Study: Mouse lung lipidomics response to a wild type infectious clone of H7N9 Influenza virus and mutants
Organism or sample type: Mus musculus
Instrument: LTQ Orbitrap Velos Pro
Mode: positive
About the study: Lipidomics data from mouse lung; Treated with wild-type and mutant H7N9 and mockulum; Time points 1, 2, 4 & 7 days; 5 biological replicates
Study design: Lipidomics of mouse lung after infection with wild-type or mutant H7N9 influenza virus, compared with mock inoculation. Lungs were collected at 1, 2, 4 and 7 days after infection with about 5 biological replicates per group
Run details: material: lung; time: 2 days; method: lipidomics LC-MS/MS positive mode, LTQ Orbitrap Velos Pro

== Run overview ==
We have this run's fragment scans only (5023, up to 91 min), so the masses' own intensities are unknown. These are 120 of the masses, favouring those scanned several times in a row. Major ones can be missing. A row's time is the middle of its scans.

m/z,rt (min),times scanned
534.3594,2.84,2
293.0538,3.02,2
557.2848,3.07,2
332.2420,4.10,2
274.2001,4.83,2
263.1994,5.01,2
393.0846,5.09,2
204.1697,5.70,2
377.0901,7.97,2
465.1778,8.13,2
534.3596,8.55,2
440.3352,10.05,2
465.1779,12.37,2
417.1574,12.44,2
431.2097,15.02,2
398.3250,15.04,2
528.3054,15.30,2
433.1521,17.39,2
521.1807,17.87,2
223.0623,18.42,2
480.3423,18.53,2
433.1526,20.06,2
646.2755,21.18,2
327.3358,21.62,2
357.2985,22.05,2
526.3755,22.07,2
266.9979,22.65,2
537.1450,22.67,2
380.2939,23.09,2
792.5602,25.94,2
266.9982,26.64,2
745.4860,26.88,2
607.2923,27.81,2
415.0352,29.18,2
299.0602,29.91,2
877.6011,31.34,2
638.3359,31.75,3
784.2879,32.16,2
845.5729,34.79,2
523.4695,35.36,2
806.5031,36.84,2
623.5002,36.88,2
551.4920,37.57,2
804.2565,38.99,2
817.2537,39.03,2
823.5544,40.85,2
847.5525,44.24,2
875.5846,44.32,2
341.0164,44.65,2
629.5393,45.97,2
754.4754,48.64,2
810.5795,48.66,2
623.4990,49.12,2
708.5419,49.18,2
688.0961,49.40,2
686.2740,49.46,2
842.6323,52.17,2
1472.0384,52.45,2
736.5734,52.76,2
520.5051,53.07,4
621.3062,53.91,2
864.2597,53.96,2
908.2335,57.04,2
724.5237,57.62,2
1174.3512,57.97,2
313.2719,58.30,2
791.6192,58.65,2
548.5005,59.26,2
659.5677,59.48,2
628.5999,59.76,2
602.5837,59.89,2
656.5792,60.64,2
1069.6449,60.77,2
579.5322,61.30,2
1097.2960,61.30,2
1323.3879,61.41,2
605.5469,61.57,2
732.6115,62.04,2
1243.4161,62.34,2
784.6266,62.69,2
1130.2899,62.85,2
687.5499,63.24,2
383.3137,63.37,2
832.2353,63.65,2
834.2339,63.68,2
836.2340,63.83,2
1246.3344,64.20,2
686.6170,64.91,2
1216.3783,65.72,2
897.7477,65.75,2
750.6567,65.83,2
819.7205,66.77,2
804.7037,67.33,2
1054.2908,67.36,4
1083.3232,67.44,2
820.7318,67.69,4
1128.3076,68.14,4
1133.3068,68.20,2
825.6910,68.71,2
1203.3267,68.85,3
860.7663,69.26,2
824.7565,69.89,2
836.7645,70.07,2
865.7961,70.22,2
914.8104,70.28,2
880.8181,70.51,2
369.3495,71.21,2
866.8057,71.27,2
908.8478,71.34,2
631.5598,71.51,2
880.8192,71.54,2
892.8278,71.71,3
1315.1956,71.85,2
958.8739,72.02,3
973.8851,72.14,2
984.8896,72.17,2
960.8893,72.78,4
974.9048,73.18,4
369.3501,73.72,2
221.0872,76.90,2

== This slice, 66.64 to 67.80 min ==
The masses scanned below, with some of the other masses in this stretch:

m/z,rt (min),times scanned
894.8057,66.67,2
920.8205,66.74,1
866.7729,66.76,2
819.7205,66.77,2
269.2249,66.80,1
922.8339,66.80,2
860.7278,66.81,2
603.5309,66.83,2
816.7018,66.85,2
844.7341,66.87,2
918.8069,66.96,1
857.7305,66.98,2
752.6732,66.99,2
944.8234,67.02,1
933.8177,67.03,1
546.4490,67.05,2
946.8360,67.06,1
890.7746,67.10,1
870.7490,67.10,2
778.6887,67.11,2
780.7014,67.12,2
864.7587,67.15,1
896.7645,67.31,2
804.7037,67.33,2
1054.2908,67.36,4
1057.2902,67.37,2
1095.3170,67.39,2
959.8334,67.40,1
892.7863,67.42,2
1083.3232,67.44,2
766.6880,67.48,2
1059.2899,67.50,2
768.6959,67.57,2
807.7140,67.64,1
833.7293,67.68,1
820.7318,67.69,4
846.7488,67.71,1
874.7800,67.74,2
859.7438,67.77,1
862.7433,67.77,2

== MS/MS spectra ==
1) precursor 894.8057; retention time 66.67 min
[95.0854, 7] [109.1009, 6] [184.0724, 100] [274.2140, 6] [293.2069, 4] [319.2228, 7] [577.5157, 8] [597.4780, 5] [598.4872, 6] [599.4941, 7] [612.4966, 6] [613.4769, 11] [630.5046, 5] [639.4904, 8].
Low-mass fragments fit 109.1009 C8H13+, 95.0854 C7H11+.

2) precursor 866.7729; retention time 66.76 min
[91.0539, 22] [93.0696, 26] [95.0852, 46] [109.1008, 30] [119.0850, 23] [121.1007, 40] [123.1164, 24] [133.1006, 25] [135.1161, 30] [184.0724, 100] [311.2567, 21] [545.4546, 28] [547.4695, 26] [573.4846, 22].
Low-mass fragments fit 135.1161 C10H15+, 133.1006 C10H13+, 123.1164 C9H15+, 121.1007 C9H13+, 119.0850 C9H11+, 109.1008 C8H13+, 95.0852 C7H11+, 93.0696 C7H9+, 91.0539 C7H7+. Commonly read as 91.0539 (benzyl or tropylium), though other structures fit.

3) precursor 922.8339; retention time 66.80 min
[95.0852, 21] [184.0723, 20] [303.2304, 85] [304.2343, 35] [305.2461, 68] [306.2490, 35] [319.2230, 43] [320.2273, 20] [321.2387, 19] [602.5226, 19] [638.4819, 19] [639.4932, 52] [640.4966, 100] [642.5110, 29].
Low-mass fragments fit 95.0852 C7H11+.

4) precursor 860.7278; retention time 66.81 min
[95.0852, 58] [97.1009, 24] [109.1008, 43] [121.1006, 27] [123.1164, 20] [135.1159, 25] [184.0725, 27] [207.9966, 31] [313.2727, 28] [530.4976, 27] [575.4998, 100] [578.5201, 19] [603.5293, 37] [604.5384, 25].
Low-mass fragments fit 135.1159 C10H15+, 123.1164 C9H15+, 121.1006 C9H13+, 109.1008 C8H13+, 97.1009 C7H13+, 95.0852 C7H11+.

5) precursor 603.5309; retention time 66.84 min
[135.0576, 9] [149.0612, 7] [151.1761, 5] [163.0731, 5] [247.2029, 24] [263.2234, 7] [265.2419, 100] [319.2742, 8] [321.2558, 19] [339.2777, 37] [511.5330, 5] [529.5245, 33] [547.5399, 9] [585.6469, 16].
Composition C39H71O4+; not identified further. A better scan would help confirm this. Some main peaks are unassigned, so the spectrum may be mixed.

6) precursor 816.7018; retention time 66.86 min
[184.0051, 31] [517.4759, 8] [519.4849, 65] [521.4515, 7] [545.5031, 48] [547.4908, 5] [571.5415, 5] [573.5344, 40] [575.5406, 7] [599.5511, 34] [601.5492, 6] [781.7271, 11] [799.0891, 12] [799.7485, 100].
Ion formula probably C51H94NO6+.

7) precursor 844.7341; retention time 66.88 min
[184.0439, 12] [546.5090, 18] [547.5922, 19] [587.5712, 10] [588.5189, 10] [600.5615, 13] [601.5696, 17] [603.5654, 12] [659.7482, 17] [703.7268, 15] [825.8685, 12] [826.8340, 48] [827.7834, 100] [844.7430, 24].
Ion formula probably C53H98NO6+.

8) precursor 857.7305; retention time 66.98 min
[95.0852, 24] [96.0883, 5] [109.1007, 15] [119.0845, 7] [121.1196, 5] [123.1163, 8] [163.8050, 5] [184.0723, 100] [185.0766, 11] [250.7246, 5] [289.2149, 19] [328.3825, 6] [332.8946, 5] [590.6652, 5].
Low-mass fragments fit 123.1163 C9H15+, 119.0845 C9H11+, 109.1007 C8H13+, 95.0852 C7H11+.

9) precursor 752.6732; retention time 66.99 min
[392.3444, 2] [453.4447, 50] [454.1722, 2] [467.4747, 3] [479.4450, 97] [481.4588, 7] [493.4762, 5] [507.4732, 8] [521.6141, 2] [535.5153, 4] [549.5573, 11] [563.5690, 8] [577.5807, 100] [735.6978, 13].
Composition C46H90NO6+; not identified further. A better scan would help confirm this.

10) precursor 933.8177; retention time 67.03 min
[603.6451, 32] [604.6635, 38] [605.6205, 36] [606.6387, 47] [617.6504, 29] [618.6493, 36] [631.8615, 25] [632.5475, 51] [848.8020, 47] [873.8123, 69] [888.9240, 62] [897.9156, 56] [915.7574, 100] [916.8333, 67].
Ion formula probably C57H109N2O7+. This ion alone may not settle the call.

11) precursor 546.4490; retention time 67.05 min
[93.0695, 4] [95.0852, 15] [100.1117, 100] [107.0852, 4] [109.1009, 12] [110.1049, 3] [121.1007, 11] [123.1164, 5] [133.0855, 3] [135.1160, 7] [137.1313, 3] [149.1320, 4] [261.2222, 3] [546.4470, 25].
Candidate ion formulas, none certain: C34H60NO4+ 0.80. Assuming C34H60NO4+: assigned ions: 149.1320 C11H17+, 135.1160 C10H15+, 123.1164 C9H15+, 121.1007 C9H13+, 109.1009 C8H13+, 107.0852 C8H11+, 95.0852 C7H11+.

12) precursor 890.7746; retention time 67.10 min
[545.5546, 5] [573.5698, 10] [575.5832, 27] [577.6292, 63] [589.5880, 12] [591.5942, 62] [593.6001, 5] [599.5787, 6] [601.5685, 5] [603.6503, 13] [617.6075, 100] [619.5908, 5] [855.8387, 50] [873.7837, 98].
Composition C55H104NO7+; not identified further. A better scan would help confirm this.

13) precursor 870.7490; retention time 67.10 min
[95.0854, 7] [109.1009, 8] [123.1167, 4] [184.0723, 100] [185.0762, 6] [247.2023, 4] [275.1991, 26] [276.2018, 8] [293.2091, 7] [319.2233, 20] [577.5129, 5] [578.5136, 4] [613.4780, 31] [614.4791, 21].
Low-mass fragments fit 109.1009 C8H13+, 95.0854 C7H11+.

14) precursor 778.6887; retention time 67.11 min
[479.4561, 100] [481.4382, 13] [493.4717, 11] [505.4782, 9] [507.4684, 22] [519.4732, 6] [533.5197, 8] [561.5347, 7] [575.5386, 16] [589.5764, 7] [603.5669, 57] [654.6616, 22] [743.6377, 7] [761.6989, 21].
Ion formula probably C48H92NO6+.

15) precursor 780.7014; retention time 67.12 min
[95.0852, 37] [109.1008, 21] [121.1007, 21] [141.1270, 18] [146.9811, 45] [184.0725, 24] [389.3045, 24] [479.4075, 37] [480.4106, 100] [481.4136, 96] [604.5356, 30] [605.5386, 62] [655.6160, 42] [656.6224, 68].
Composition C48H94NO6+; not identified further.

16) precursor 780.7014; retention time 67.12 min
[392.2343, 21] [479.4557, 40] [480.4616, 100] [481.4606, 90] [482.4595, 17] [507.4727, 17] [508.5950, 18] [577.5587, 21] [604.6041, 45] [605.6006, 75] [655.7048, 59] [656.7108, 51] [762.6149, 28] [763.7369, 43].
Composition C48H94NO6+; not identified further. A better scan would help confirm this.

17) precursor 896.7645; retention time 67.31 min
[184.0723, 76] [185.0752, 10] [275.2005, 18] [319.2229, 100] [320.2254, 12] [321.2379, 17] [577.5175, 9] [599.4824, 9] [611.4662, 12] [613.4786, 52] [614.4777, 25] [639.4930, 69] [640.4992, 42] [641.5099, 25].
No annotation.

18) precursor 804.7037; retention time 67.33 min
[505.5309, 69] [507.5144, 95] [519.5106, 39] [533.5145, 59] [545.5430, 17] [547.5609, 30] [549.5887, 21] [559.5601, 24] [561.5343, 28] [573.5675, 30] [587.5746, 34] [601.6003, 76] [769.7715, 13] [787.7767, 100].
Composition C50H94NO6+; not identified further. A better scan would help confirm this.

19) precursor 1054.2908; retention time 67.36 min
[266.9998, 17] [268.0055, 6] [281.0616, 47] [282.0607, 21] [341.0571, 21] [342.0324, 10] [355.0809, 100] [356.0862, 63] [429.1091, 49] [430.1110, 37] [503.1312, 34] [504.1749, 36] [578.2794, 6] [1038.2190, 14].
Reads as siloxane background ion. A better scan would help confirm this.

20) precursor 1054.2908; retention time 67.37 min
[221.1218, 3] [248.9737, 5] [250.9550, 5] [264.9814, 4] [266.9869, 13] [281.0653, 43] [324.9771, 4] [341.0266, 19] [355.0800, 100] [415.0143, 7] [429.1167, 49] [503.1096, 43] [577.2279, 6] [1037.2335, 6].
Reads as siloxane background ion. A better scan would help confirm this.

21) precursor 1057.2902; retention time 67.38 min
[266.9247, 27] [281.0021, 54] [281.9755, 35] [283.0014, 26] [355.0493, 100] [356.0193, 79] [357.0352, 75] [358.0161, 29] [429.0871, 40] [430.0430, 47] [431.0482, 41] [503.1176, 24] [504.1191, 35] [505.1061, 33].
Reads as siloxane background ion. A better scan would help confirm this.

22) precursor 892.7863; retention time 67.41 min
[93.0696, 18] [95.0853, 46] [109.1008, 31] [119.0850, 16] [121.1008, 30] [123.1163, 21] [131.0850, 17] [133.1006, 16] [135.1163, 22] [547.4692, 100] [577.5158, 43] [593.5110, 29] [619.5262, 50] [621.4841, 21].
Ion formula probably C55H106NO7+. A better scan would help confirm this.
Fragment ions:
  619.5262: C39H71O5+
  593.5110: C37H69O5+
  577.5158: C37H69O4+
  547.4692: C35H63O4+
  135.1163: C10H15+
  133.1006: C10H13+
  131.0850: C10H11+
  123.1163: C9H15+
  121.1008: C9H13+
  119.0850: C9H11+
  109.1008: C8H13+
  95.0853: C7H11+
  93.0696: C7H9+

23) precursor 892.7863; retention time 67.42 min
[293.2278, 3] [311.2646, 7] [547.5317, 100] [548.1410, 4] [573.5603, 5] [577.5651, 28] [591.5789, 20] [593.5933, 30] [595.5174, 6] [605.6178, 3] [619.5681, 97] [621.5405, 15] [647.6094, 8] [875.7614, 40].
Ion formula probably C55H106NO7+. A better scan would help confirm this.

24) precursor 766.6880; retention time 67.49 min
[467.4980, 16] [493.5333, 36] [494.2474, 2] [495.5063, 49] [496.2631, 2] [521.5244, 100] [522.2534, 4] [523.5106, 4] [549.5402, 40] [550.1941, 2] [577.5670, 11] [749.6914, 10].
Composition C47H92NO6+; not identified further. A better scan would help confirm this.

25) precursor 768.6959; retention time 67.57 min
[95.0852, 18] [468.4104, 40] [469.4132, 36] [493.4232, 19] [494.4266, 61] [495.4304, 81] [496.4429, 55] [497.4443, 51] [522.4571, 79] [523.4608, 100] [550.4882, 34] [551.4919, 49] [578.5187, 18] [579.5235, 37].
Composition C47H92NO6+; not identified further. What was isolated is the M+2 isotope of that ion.

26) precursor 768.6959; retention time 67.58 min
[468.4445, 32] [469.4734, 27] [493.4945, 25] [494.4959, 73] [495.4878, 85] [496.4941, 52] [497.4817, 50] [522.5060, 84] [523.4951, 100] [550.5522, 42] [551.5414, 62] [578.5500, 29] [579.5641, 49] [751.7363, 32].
Ion formula probably C47H92NO6+. What was isolated is the M+2 isotope of that ion.

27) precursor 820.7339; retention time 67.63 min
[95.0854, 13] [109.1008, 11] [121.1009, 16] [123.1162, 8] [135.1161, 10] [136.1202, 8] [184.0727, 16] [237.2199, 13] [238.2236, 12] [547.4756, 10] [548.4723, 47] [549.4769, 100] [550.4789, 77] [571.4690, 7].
Composition C51H98NO6+; not identified further.

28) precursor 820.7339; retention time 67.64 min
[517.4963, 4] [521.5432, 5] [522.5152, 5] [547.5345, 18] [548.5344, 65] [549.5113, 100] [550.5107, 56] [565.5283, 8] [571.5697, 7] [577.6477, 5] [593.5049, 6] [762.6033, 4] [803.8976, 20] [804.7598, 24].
Ion formula probably C51H98NO6+.

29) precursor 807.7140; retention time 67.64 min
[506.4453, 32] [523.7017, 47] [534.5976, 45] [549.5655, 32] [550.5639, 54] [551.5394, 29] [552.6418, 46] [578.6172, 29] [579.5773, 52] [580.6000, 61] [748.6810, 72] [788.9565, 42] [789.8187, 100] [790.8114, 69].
Ion formula probably C49H95N2O6+. This ion alone may not settle the call.

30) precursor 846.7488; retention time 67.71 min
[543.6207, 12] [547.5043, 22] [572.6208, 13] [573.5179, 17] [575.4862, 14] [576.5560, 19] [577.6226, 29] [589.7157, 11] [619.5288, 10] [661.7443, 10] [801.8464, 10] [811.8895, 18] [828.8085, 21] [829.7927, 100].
Ion formula probably C53H100NO6+.

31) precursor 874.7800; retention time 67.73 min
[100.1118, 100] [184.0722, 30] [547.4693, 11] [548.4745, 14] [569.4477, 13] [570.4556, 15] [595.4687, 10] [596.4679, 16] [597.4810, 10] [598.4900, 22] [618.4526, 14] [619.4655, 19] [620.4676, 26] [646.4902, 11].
Low-mass fragments fit 100.1118 C6H14N+.

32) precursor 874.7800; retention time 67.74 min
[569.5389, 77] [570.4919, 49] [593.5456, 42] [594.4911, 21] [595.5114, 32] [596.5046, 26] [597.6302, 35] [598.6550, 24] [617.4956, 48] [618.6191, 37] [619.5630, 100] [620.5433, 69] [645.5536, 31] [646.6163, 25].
Ion formula probably C55H104NO6+.

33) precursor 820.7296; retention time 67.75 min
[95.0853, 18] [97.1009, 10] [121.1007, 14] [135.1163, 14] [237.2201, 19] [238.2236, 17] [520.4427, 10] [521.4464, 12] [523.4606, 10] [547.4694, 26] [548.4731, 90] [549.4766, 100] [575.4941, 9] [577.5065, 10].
Ion formula probably C51H98NO6+. A better scan would help confirm this.

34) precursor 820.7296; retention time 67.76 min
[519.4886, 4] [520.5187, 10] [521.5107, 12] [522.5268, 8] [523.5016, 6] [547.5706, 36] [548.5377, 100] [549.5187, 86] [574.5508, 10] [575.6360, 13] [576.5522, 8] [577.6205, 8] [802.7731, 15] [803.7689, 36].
Ion formula probably C51H98NO6+. A better scan would help confirm this.

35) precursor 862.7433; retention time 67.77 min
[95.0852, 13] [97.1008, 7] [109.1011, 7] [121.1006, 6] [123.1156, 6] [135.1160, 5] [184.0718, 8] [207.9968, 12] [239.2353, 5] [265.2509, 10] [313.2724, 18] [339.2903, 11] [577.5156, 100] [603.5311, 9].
Ion formula probably C53H100NO7+.
Fragment ions:
  603.5311: C39H71O4+
  577.5156: C37H69O4+
  339.2903: C24H37N+•
  313.2724: C19H37O3+
  265.2509: C18H33O+
  239.2353: C16H31O+
  135.1160: C10H15+
  123.1156: C9H15+
  121.1006: C9H13+
  109.1011: C8H13+
  97.1008: C7H13+
  95.0852: C7H11+

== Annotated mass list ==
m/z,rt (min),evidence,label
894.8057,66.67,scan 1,unknown
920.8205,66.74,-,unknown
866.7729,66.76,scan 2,unknown
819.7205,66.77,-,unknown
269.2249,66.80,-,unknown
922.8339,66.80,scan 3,unknown
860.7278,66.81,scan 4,unknown
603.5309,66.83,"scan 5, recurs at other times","probably C39H71O4+ (the spectrum may be mixed) (perhaps background, or a peak's tail)"
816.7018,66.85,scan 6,tentatively C51H94NO6+
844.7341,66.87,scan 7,tentatively C53H98NO6+
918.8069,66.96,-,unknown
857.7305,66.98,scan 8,unknown
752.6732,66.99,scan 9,probably C46H90NO6+
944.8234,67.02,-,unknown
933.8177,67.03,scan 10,tentatively C57H109N2O7+
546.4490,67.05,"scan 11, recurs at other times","unknown (perhaps background, or a peak's tail)"
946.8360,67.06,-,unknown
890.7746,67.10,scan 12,probably C55H104NO7+
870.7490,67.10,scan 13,unknown
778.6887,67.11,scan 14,tentatively C48H92NO6+
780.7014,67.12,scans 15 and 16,probably C48H94NO6+
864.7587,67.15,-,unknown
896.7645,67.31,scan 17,unknown
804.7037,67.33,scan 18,probably C50H94NO6+
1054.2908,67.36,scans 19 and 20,probably a siloxane background ion
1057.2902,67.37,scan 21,probably a siloxane background ion
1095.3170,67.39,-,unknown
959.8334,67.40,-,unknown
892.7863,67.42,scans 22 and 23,tentatively C55H106NO7+
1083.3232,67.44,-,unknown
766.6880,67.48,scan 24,probably C47H92NO6+
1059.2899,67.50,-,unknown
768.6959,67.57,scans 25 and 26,perhaps an isotope peak of C47H92NO6+
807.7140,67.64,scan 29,tentatively C49H95N2O6+
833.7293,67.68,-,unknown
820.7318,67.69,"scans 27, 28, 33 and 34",probably C51H98NO6+
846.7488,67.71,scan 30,tentatively C53H100NO6+
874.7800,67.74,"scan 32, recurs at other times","tentatively C55H104NO6+ (perhaps background, or a peak's tail)"
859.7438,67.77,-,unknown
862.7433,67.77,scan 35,tentatively C53H100NO7+